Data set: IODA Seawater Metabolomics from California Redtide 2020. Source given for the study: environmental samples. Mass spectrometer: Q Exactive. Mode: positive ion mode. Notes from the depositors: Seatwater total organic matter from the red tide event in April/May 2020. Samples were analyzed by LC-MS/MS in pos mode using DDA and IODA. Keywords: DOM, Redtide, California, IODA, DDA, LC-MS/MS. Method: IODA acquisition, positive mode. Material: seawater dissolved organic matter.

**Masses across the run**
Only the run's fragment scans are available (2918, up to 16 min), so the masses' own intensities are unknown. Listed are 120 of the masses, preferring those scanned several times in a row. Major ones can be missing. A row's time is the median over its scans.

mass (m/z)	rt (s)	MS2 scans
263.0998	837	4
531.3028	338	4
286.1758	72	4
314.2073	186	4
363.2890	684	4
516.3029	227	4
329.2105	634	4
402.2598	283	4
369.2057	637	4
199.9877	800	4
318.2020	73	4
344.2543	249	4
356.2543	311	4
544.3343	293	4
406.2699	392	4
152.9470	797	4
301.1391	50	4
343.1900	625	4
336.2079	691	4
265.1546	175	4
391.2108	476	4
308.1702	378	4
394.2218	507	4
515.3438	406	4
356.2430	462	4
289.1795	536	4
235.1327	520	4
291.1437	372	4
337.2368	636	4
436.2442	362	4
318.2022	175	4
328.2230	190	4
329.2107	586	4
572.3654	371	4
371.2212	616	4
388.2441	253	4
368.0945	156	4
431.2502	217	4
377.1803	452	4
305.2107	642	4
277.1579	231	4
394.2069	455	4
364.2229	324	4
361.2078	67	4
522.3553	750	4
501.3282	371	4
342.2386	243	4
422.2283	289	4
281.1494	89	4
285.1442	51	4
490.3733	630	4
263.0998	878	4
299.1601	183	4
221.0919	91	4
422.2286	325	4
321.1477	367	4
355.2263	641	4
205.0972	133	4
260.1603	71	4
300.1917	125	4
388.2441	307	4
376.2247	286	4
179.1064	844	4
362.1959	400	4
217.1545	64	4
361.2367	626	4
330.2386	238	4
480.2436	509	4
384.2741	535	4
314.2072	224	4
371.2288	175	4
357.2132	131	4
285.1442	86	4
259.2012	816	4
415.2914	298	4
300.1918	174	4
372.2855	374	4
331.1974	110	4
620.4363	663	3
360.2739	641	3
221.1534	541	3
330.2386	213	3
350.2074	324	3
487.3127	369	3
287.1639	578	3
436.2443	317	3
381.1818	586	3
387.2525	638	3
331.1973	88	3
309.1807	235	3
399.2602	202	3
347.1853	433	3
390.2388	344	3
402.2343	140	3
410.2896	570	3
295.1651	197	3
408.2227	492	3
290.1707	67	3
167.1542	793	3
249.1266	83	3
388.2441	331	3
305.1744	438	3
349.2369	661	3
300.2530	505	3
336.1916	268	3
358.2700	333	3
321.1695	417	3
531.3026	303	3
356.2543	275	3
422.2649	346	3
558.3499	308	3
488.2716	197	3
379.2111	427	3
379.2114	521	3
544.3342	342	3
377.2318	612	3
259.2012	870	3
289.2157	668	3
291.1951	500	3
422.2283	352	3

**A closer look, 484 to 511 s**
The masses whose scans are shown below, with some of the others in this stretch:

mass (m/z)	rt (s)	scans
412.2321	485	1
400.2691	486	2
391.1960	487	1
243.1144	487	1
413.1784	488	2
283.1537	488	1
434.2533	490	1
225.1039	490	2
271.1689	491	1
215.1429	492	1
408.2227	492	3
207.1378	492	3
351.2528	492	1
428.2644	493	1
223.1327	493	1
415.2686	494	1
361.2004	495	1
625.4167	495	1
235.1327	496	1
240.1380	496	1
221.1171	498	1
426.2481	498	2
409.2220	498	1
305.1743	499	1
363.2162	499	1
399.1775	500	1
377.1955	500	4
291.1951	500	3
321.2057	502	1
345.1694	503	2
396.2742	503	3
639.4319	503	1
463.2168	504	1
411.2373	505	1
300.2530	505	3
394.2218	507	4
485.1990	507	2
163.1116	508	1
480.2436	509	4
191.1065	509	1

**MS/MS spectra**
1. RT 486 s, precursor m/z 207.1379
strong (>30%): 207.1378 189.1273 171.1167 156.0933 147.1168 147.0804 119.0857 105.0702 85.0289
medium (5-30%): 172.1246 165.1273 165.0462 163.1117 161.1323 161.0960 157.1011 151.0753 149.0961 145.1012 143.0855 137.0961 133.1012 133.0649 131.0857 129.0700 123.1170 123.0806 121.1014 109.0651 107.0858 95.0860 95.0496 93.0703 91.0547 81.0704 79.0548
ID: Composition C13H19O2+; not identified further. Estimated probability 0.99.
Assigned peaks:
  207.1378 = precursor
  189.1273 = C13H17O+
  172.1246 = C13H16+•
  171.1167 = C13H15+
  165.1273 = C11H17O+
  163.1117 = C11H15O+
  161.1323 = C12H17+
  161.0960 = C11H13O+
  157.1011 = C12H13+
  156.0933 = C12H12+•
  151.0753 = C9H11O2+
  149.0961 = C10H13O+
  147.1168 = C11H15+
  147.0804 = C10H11O+
  145.1012 = C11H13+
  143.0855 = C11H11+
  137.0961 = C9H13O+
  133.1012 = C10H13+
  133.0649 = C9H9O+
  131.0857 = C10H11+
  129.0700 = C10H9+
  123.1170 = C9H15+
  123.0806 = C8H11O+
  121.1014 = C9H13+
  119.0857 = C9H11+
  109.0651 = C7H9O+
  107.0858 = C8H11+
  105.0702 = C8H9+
  95.0860 = C7H11+
  95.0496 = C6H7O+
  93.0703 = C7H9+
  91.0547 = C7H7+
  85.0289 = C4H5O2+
  81.0704 = C6H9+
  79.0548 = C6H7+

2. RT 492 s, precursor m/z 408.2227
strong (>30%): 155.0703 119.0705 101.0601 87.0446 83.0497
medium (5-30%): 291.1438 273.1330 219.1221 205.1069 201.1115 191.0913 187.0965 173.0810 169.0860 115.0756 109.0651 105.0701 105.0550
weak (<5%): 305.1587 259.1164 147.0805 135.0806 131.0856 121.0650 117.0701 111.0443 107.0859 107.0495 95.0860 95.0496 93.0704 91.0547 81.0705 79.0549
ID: Likely formula C18H30O9 ([M+NH4]+, ion C18H34NO9+). Estimated probability 0.98.
Assigned peaks:
  291.1438 = C13H23O7+
  273.1330 = C13H21O6+
  219.1221 = C10H19O5+
  205.1069 = C9H17O5+
  201.1115 = C10H17O4+
  191.0913 = C8H15O5+
  187.0965 = C9H15O4+
  173.0810 = C8H13O4+
  169.0860 = C9H13O3+
  155.0703 = C8H11O3+
  119.0705 = C5H11O3+
  115.0756 = C6H11O2+
  109.0651 = C7H9O+
  107.0495 = C7H7O+
  105.0701 = C8H9+
  105.0550 = C4H9O3+
  101.0601 = C5H9O2+
  93.0704 = C7H9+
  91.0547 = C7H7+
  87.0446 = C4H7O2+
  83.0497 = C5H7O+
  81.0705 = C6H9+
  79.0549 = C6H7+

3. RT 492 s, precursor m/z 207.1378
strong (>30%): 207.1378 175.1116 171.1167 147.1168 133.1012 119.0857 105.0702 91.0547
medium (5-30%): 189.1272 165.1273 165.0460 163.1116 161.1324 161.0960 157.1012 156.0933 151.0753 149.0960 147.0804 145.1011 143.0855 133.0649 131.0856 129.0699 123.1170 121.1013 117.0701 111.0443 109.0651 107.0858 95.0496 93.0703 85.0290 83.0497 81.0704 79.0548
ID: Composition C13H19O2+; not identified further. Estimated probability 1.00.
Assigned peaks:
  207.1378 = precursor
  189.1272 = C13H17O+
  175.1116 = C12H15O+
  171.1167 = C13H15+
  165.1273 = C11H17O+
  163.1116 = C11H15O+
  161.1324 = C12H17+
  161.0960 = C11H13O+
  157.1012 = C12H13+
  156.0933 = C12H12+•
  151.0753 = C9H11O2+
  149.0960 = C10H13O+
  147.1168 = C11H15+
  147.0804 = C10H11O+
  145.1011 = C11H13+
  143.0855 = C11H11+
  133.1012 = C10H13+
  133.0649 = C9H9O+
  131.0856 = C10H11+
  129.0699 = C10H9+
  123.1170 = C9H15+
  121.1013 = C9H13+
  119.0857 = C9H11+
  117.0701 = C9H9+
  111.0443 = C6H7O2+
  109.0651 = C7H9O+
  107.0858 = C8H11+
  105.0702 = C8H9+
  95.0496 = C6H7O+
  93.0703 = C7H9+
  91.0547 = C7H7+
  85.0290 = C4H5O2+
  83.0497 = C5H7O+
  81.0704 = C6H9+
  79.0548 = C6H7+

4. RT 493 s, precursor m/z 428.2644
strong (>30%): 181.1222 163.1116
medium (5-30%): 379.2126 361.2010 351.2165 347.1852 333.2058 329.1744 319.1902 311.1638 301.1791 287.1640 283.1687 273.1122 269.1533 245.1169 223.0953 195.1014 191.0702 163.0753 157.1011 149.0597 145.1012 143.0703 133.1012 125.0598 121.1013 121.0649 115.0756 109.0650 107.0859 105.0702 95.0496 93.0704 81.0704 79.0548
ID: Likely formula C22H34O7 ([M+NH4]+, ion C22H38NO7+). Estimated probability 0.85.
Assigned peaks:
  379.2126 = C21H31O6+
  361.2010 = C21H29O5+
  351.2165 = C20H31O5+
  347.1852 = C20H27O5+
  333.2058 = C20H29O4+
  329.1744 = C20H25O4+
  319.1902 = C19H27O4+
  311.1638 = C20H23O3+
  301.1791 = C19H25O3+
  283.1687 = C19H23O2+
  195.1014 = C11H15O3+
  191.0702 = C11H11O3+
  181.1222 = C11H17O2+
  163.1116 = C11H15O+
  163.0753 = C10H11O2+
  157.1011 = C12H13+
  149.0597 = C9H9O2+
  145.1012 = C11H13+
  143.0703 = C7H11O3+
  133.1012 = C10H13+
  125.0598 = C7H9O2+
  121.1013 = C9H13+
  121.0649 = C8H9O+
  115.0756 = C6H11O2+
  109.0650 = C7H9O+
  107.0859 = C8H11+
  105.0702 = C8H9+
  95.0496 = C6H7O+
  93.0704 = C7H9+
  81.0704 = C6H9+
  79.0548 = C6H7+

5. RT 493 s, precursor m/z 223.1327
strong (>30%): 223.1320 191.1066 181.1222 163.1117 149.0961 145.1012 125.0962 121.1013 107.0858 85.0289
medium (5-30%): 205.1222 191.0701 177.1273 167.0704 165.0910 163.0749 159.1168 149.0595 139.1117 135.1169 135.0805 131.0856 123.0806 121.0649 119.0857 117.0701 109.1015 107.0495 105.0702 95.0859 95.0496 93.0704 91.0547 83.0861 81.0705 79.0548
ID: Composition C13H19O3+; not identified further. Estimated probability 1.00.
Assigned peaks:
  223.1320 = precursor
  205.1222 = C13H17O2+
  191.1066 = C12H15O2+
  181.1222 = C11H17O2+
  177.1273 = C12H17O+
  167.0704 = C9H11O3+
  165.0910 = C10H13O2+
  163.1117 = C11H15O+
  163.0749 = C10H11O2+
  159.1168 = C12H15+
  149.0961 = C10H13O+
  149.0595 = C9H9O2+
  145.1012 = C11H13+
  139.1117 = C9H15O+
  135.1169 = C10H15+
  135.0805 = C9H11O+
  131.0856 = C10H11+
  125.0962 = C8H13O+
  123.0806 = C8H11O+
  121.1013 = C9H13+
  121.0649 = C8H9O+
  119.0857 = C9H11+
  117.0701 = C9H9+
  109.1015 = C8H13+
  107.0858 = C8H11+
  107.0495 = C7H7O+
  105.0702 = C8H9+
  95.0859 = C7H11+
  95.0496 = C6H7O+
  93.0704 = C7H9+
  91.0547 = C7H7+
  85.0289 = C4H5O2+
  83.0861 = C6H11+
  81.0705 = C6H9+
  79.0548 = C6H7+

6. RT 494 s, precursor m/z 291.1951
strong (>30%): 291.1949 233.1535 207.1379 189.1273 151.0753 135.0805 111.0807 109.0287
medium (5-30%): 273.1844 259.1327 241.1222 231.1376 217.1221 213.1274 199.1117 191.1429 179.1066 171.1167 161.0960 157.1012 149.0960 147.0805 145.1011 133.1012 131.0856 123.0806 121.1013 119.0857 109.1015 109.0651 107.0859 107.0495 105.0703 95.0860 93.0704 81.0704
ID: Composition C18H27O3+; not identified further. Estimated probability 0.99.
Assigned peaks:
  291.1949 = precursor
  273.1844 = C18H25O2+
  233.1535 = C15H21O2+
  231.1376 = C15H19O2+
  217.1221 = C14H17O2+
  213.1274 = C15H17O+
  207.1379 = C13H19O2+
  191.1429 = C13H19O+
  189.1273 = C13H17O+
  179.1066 = C11H15O2+
  171.1167 = C13H15+
  161.0960 = C11H13O+
  157.1012 = C12H13+
  151.0753 = C9H11O2+
  149.0960 = C10H13O+
  147.0805 = C10H11O+
  145.1011 = C11H13+
  135.0805 = C9H11O+
  133.1012 = C10H13+
  131.0856 = C10H11+
  123.0806 = C8H11O+
  121.1013 = C9H13+
  119.0857 = C9H11+
  111.0807 = C7H11O+
  109.1015 = C8H13+
  109.0651 = C7H9O+
  109.0287 = C6H5O2+
  107.0859 = C8H11+
  107.0495 = C7H7O+
  105.0703 = C8H9+
  95.0860 = C7H11+
  93.0704 = C7H9+
  81.0704 = C6H9+

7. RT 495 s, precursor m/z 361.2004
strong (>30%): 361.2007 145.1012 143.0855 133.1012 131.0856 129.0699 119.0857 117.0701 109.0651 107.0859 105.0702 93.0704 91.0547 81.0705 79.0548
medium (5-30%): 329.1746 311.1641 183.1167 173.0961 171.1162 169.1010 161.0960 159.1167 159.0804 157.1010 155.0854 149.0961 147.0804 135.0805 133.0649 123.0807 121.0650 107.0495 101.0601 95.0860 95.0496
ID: Composition C21H29O5+; not identified further. Estimated probability 1.00.
Assigned peaks:
  361.2007 = precursor
  329.1746 = C20H25O4+
  311.1641 = C20H23O3+
  183.1167 = C14H15+
  173.0961 = C12H13O+
  171.1162 = C13H15+
  169.1010 = C13H13+
  161.0960 = C11H13O+
  159.1167 = C12H15+
  159.0804 = C11H11O+
  157.1010 = C12H13+
  155.0854 = C12H11+
  149.0961 = C10H13O+
  147.0804 = C10H11O+
  145.1012 = C11H13+
  143.0855 = C11H11+
  135.0805 = C9H11O+
  133.1012 = C10H13+
  133.0649 = C9H9O+
  131.0856 = C10H11+
  129.0699 = C10H9+
  123.0807 = C8H11O+
  121.0650 = C8H9O+
  119.0857 = C9H11+
  117.0701 = C9H9+
  109.0651 = C7H9O+
  107.0859 = C8H11+
  107.0495 = C7H7O+
  105.0702 = C8H9+
  101.0601 = C5H9O2+
  95.0860 = C7H11+
  95.0496 = C6H7O+
  93.0704 = C7H9+
  91.0547 = C7H7+
  81.0705 = C6H9+
  79.0548 = C6H7+

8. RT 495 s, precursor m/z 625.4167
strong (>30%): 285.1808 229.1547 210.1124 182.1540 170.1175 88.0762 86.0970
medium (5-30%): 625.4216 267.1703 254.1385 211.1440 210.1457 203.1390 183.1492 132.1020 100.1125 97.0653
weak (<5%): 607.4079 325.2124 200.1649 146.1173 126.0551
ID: Likely formula C32H56N4O8 ([M+H]+, ion C32H57N4O8+). Estimated probability 0.77.
Assigned peaks:
  625.4216 = precursor
  607.4079 = C32H55N4O7+
  285.1808 = C14H25N2O4+
  267.1703 = C14H23N2O3+
  254.1385 = C13H20NO4+
  229.1547 = C11H21N2O3+
  211.1440 = C11H19N2O2+
  210.1457 = C7H20N3O4+
  210.1124 = C11H16NO3+
  203.1390 = C9H19N2O3+
  183.1492 = C10H19N2O+
  182.1540 = C11H20NO+
  170.1175 = C9H16NO2+
  132.1020 = C6H14NO2+
  100.1125 = C6H14N+
  97.0653 = C6H9O+
  88.0762 = C4H10NO+
  86.0970 = C5H12N+

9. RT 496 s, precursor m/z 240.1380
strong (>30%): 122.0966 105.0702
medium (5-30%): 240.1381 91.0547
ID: Likely 2-phenyl-N-(2-phenylethyl)acetamide, O=C(Cc1ccccc1)NCCc1ccccc1 (C16H17NO, [M+H]+). Estimated probability 0.72.
Ranked candidates for C16H17NO [M+H]+:
  2-phenyl-N-(2-phenylethyl)acetamide, O=C(Cc1ccccc1)NCCc1ccccc1, p=0.72
  something else, p=0.28
Assigned peaks:
  240.1381 = precursor
  122.0966 = C8H12N+ from *NCCc1ccccc1
  105.0702 = C8H9+ from *CCc1ccccc1
  91.0547 = C7H7+ benzyl/tropylium

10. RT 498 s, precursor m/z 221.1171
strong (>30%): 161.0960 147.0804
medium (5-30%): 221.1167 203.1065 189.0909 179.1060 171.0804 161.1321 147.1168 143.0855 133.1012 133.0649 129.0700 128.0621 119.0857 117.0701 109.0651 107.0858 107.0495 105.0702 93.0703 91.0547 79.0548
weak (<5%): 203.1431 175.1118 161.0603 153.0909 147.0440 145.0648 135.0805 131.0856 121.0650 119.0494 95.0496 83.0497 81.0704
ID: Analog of Methyl jasmonate (CCC=CCC1C(=O)CCC1CC(=O)OC); mass difference -4.0313, -H4. 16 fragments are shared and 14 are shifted. Likely C13H16O3, observed as [M+H]+. The scaffold is a hypothesis.
Assigned peaks:
  221.1167 = precursor
  203.1065 = C13H15O2+
  189.0909 = C12H13O2+
  175.1118 = C12H15O+
  171.0804 = C12H11O+
  161.0960 = C11H13O+
  161.0603 = C10H9O2+
  147.1168 = C11H15+
  147.0804 = C10H11O+
  147.0440 = C9H7O2+
  145.0648 = C10H9O+
  143.0855 = C11H11+
  133.1012 = C10H13+
  131.0856 = C10H11+
  129.0700 = C10H9+
  119.0857 = C9H11+
  119.0494 = C8H7O+
  117.0701 = C9H9+
  109.0651 = C7H9O+
  107.0858 = C8H11+
  107.0495 = C7H7O+
  105.0702 = C8H9+
  95.0496 = C6H7O+
  93.0703 = C7H9+
  91.0547 = C7H7+
  83.0497 = C5H7O+
  81.0704 = C6H9+
  79.0548 = C6H7+

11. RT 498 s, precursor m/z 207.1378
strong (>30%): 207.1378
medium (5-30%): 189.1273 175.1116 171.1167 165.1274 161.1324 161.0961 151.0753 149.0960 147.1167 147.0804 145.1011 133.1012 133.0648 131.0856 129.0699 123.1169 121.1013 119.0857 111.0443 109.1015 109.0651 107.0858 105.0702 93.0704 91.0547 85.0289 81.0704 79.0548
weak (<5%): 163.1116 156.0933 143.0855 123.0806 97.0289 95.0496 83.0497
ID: Composition C13H19O2+; not identified further. Estimated probability 1.00.
Assigned peaks:
  207.1378 = precursor
  189.1273 = C13H17O+
  175.1116 = C12H15O+
  171.1167 = C13H15+
  165.1274 = C11H17O+
  163.1116 = C11H15O+
  161.1324 = C12H17+
  161.0961 = C11H13O+
  156.0933 = C12H12+•
  151.0753 = C9H11O2+
  149.0960 = C10H13O+
  147.1167 = C11H15+
  147.0804 = C10H11O+
  145.1011 = C11H13+
  143.0855 = C11H11+
  133.1012 = C10H13+
  133.0648 = C9H9O+
  131.0856 = C10H11+
  129.0699 = C10H9+
  123.1169 = C9H15+
  123.0806 = C8H11O+
  121.1013 = C9H13+
  119.0857 = C9H11+
  111.0443 = C6H7O2+
  109.1015 = C8H13+
  109.0651 = C7H9O+
  107.0858 = C8H11+
  105.0702 = C8H9+
  97.0289 = C5H5O2+
  95.0496 = C6H7O+
  93.0704 = C7H9+
  91.0547 = C7H7+
  85.0289 = C4H5O2+
  83.0497 = C5H7O+
  81.0704 = C6H9+
  79.0548 = C6H7+

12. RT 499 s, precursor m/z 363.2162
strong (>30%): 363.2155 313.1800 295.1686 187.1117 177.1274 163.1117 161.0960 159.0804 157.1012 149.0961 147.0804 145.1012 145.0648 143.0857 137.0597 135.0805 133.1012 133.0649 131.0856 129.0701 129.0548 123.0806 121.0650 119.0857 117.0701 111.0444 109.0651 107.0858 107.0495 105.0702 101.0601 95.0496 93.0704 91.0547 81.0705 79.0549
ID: Likely formula C21H30O5 ([M+H]+, ion C21H31O5+). Estimated probability 0.75.
Assigned peaks:
  363.2155 = precursor
  313.1800 = C20H25O3+
  295.1686 = C20H23O2+
  187.1117 = C13H15O+
  177.1274 = C12H17O+
  163.1117 = C11H15O+
  161.0960 = C11H13O+
  159.0804 = C11H11O+
  157.1012 = C12H13+
  149.0961 = C10H13O+
  147.0804 = C10H11O+
  145.1012 = C11H13+
  145.0648 = C10H9O+
  143.0857 = C11H11+
  137.0597 = C8H9O2+
  135.0805 = C9H11O+
  133.1012 = C10H13+
  133.0649 = C9H9O+
  131.0856 = C10H11+
  129.0701 = C10H9+
  129.0548 = C6H9O3+
  123.0806 = C8H11O+
  121.0650 = C8H9O+
  119.0857 = C9H11+
  117.0701 = C9H9+
  111.0444 = C6H7O2+
  109.0651 = C7H9O+
  107.0858 = C8H11+
  107.0495 = C7H7O+
  105.0702 = C8H9+
  101.0601 = C5H9O2+
  95.0496 = C6H7O+
  93.0704 = C7H9+
  91.0547 = C7H7+
  81.0705 = C6H9+
  79.0549 = C6H7+

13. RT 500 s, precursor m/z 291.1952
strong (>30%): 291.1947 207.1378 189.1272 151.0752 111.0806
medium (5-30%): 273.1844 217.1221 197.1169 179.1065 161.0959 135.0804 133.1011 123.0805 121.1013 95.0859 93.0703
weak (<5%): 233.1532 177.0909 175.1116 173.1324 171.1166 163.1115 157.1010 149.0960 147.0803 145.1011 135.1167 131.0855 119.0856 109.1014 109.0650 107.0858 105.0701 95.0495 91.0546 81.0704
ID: Composition C18H27O3+; not identified further. Estimated probability 0.99.
Assigned peaks:
  291.1947 = precursor
  273.1844 = C18H25O2+
  217.1221 = C14H17O2+
  207.1378 = C13H19O2+
  197.1169 = C11H17O3+
  189.1272 = C13H17O+
  179.1065 = C11H15O2+
  177.0909 = C11H13O2+
  171.1166 = C13H15+
  163.1115 = C11H15O+
  161.0959 = C11H13O+
  157.1010 = C12H13+
  151.0752 = C9H11O2+
  149.0960 = C10H13O+
  145.1011 = C11H13+
  135.0804 = C9H11O+
  133.1011 = C10H13+
  131.0855 = C10H11+
  123.0805 = C8H11O+
  121.1013 = C9H13+
  119.0856 = C9H11+
  111.0806 = C7H11O+
  109.0650 = C7H9O+
  107.0858 = C8H11+
  105.0701 = C8H9+
  95.0859 = C7H11+
  93.0703 = C7H9+

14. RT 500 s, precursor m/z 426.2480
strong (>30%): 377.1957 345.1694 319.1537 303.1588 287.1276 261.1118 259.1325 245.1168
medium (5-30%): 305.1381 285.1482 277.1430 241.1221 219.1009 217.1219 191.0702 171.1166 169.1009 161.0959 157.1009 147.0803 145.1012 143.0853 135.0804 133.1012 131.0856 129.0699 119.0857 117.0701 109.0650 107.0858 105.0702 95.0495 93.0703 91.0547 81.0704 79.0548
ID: Likely formula C22H32O7 ([M+NH4]+, ion C22H36NO7+). Estimated probability 0.81.
Assigned peaks:
  377.1957 = C21H29O6+
  345.1694 = C20H25O5+
  277.1430 = C16H21O4+
  219.1009 = C13H15O3+
  217.1219 = C14H17O2+
  191.0702 = C11H11O3+
  171.1166 = C13H15+
  169.1009 = C13H13+
  161.0959 = C11H13O+
  157.1009 = C12H13+
  147.0803 = C10H11O+
  145.1012 = C11H13+
  143.0853 = C11H11+
  135.0804 = C9H11O+
  133.1012 = C10H13+
  131.0856 = C10H11+
  129.0699 = C10H9+
  119.0857 = C9H11+
  117.0701 = C9H9+
  109.0650 = C7H9O+
  107.0858 = C8H11+
  105.0702 = C8H9+
  95.0495 = C6H7O+
  93.0703 = C7H9+
  91.0547 = C7H7+
  81.0704 = C6H9+
  79.0548 = C6H7+

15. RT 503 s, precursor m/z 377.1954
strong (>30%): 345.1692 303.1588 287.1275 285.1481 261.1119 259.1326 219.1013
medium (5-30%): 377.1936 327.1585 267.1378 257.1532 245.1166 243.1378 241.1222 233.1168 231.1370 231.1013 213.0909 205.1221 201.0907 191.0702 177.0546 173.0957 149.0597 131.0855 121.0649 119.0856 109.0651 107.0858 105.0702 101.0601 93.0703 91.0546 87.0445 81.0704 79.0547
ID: Composition C21H29O6+; not identified further. Estimated probability 1.00.
Assigned peaks:
  377.1936 = precursor
  345.1692 = C20H25O5+
  327.1585 = C20H23O4+
  303.1588 = C18H23O4+
  287.1275 = C17H19O4+
  285.1481 = C18H21O3+
  267.1378 = C18H19O2+
  261.1119 = C15H17O4+
  259.1326 = C16H19O3+
  257.1532 = C17H21O2+
  245.1166 = C15H17O3+
  243.1378 = C16H19O2+
  241.1222 = C16H17O2+
  233.1168 = C14H17O3+
  231.1013 = C14H15O3+
  219.1013 = C13H15O3+
  213.0909 = C14H13O2+
  205.1221 = C13H17O2+
  201.0907 = C13H13O2+
  191.0702 = C11H11O3+
  177.0546 = C10H9O3+
  173.0957 = C12H13O+
  149.0597 = C9H9O2+
  131.0855 = C10H11+
  121.0649 = C8H9O+
  119.0856 = C9H11+
  109.0651 = C7H9O+
  107.0858 = C8H11+
  105.0702 = C8H9+
  101.0601 = C5H9O2+
  93.0703 = C7H9+
  91.0546 = C7H7+
  87.0445 = C4H7O2+
  81.0704 = C6H9+
  79.0547 = C6H7+

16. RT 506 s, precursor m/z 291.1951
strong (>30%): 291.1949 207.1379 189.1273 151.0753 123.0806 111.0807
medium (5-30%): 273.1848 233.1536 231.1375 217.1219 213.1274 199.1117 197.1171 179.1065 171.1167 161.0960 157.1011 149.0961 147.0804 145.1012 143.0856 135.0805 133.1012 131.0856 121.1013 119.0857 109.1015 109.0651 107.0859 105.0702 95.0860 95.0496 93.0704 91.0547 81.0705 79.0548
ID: Composition C18H27O3+; not identified further. Estimated probability 0.99.
Assigned peaks:
  291.1949 = precursor
  273.1848 = C18H25O2+
  233.1536 = C15H21O2+
  231.1375 = C15H19O2+
  217.1219 = C14H17O2+
  213.1274 = C15H17O+
  207.1379 = C13H19O2+
  197.1171 = C11H17O3+
  189.1273 = C13H17O+
  179.1065 = C11H15O2+
  171.1167 = C13H15+
  161.0960 = C11H13O+
  157.1011 = C12H13+
  151.0753 = C9H11O2+
  149.0961 = C10H13O+
  147.0804 = C10H11O+
  145.1012 = C11H13+
  143.0856 = C11H11+
  135.0805 = C9H11O+
  133.1012 = C10H13+
  131.0856 = C10H11+
  123.0806 = C8H11O+
  121.1013 = C9H13+
  119.0857 = C9H11+
  111.0807 = C7H11O+
  109.1015 = C8H13+
  109.0651 = C7H9O+
  107.0859 = C8H11+
  105.0702 = C8H9+
  95.0860 = C7H11+
  95.0496 = C6H7O+
  93.0704 = C7H9+
  91.0547 = C7H7+
  81.0705 = C6H9+
  79.0548 = C6H7+

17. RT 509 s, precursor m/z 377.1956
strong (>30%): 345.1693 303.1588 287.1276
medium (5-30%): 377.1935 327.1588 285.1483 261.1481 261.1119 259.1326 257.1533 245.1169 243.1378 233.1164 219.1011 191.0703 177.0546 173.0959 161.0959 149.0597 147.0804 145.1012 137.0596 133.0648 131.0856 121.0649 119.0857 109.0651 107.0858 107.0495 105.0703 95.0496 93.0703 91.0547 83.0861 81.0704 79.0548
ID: Likely formula C21H28O6 ([M+H]+, ion C21H29O6+). Estimated probability 0.85.
Assigned peaks:
  377.1935 = precursor
  345.1693 = C20H25O5+
  327.1588 = C20H23O4+
  303.1588 = C18H23O4+
  287.1276 = C17H19O4+
  285.1483 = C18H21O3+
  261.1481 = C16H21O3+
  261.1119 = C15H17O4+
  259.1326 = C16H19O3+
  257.1533 = C17H21O2+
  245.1169 = C15H17O3+
  243.1378 = C16H19O2+
  233.1164 = C14H17O3+
  219.1011 = C13H15O3+
  191.0703 = C11H11O3+
  177.0546 = C10H9O3+
  173.0959 = C12H13O+
  161.0959 = C11H13O+
  149.0597 = C9H9O2+
  147.0804 = C10H11O+
  145.1012 = C11H13+
  137.0596 = C8H9O2+
  133.0648 = C9H9O+
  131.0856 = C10H11+
  121.0649 = C8H9O+
  119.0857 = C9H11+
  109.0651 = C7H9O+
  107.0858 = C8H11+
  107.0495 = C7H7O+
  105.0703 = C8H9+
  95.0496 = C6H7O+
  93.0703 = C7H9+
  91.0547 = C7H7+
  83.0861 = C6H11+
  81.0704 = C6H9+
  79.0548 = C6H7+

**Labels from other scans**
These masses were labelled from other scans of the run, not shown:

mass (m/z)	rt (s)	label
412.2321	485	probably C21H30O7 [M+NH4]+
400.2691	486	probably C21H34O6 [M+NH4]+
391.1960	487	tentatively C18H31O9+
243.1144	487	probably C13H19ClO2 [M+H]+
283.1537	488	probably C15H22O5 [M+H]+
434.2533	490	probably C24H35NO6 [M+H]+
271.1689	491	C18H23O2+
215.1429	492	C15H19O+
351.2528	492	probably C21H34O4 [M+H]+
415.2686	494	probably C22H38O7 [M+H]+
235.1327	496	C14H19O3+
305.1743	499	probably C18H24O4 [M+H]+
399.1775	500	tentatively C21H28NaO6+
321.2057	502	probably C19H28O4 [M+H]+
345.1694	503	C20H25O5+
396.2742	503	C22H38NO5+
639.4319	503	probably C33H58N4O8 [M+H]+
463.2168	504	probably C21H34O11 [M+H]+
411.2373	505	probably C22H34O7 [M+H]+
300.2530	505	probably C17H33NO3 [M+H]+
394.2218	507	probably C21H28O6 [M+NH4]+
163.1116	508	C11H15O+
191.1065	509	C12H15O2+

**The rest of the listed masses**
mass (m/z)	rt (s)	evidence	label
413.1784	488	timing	probably [M+Na]+ of the molecule that gives 408.2227 (C18H30O9)
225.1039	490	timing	probably [M+H-H2O]+ of the molecule that gives 243.1144 (C13H19ClO2)
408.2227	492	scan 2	probably C18H30O9 [M+NH4]+
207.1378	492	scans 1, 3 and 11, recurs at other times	C13H19O2+ (perhaps background, or a peak's tail)
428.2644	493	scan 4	probably C22H34O7 [M+NH4]+
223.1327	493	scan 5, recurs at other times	C13H19O3+ (perhaps background, or a peak's tail)
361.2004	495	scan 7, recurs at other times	C21H29O5+ (perhaps background, or a peak's tail)
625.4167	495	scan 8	probably C32H56N4O8 [M+H]+
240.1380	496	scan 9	likely 2-phenyl-N-(2-phenylethyl)acetamide, C16H17NO [M+H]+
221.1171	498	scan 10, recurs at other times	probably C13H16O3 [M+H]+ (perhaps background, or a peak's tail)
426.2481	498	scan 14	probably C22H32O7 [M+NH4]+
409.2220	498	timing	probably [M+H]+ of the molecule that gives 426.2481 (C22H32O7)
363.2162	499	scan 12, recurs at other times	probably C21H30O5 [M+H]+ (perhaps background, or a peak's tail)
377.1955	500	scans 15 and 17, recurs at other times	probably C21H28O6 [M+H]+ (perhaps background, or a peak's tail)
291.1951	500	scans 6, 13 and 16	C18H27O3+
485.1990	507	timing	probably [M+Na]+ of the molecule that gives 463.2168 (C21H34O11)
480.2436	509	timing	probably [M+NH4]+ of the molecule that gives 463.2168 (C21H34O11)

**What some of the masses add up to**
- At 487 s, 2 masses probably come from one molecule, C13H19ClO2: 243.1144 [M+H]+ and 225.1039 [M+H-H2O]+.
- At 492 s, 2 masses probably come from one molecule, C18H30O9: 408.2227 [M+NH4]+ and 413.1784 [M+Na]+.
- At 498 s, 2 masses probably come from one molecule, C22H32O7: 426.2481 [M+NH4]+ and 409.2220 [M+H]+.
- At 504 s, 3 masses probably come from one molecule, C21H34O11: 463.2168 [M+H]+, 485.1990 [M+Na]+ and 480.2436 [M+NH4]+.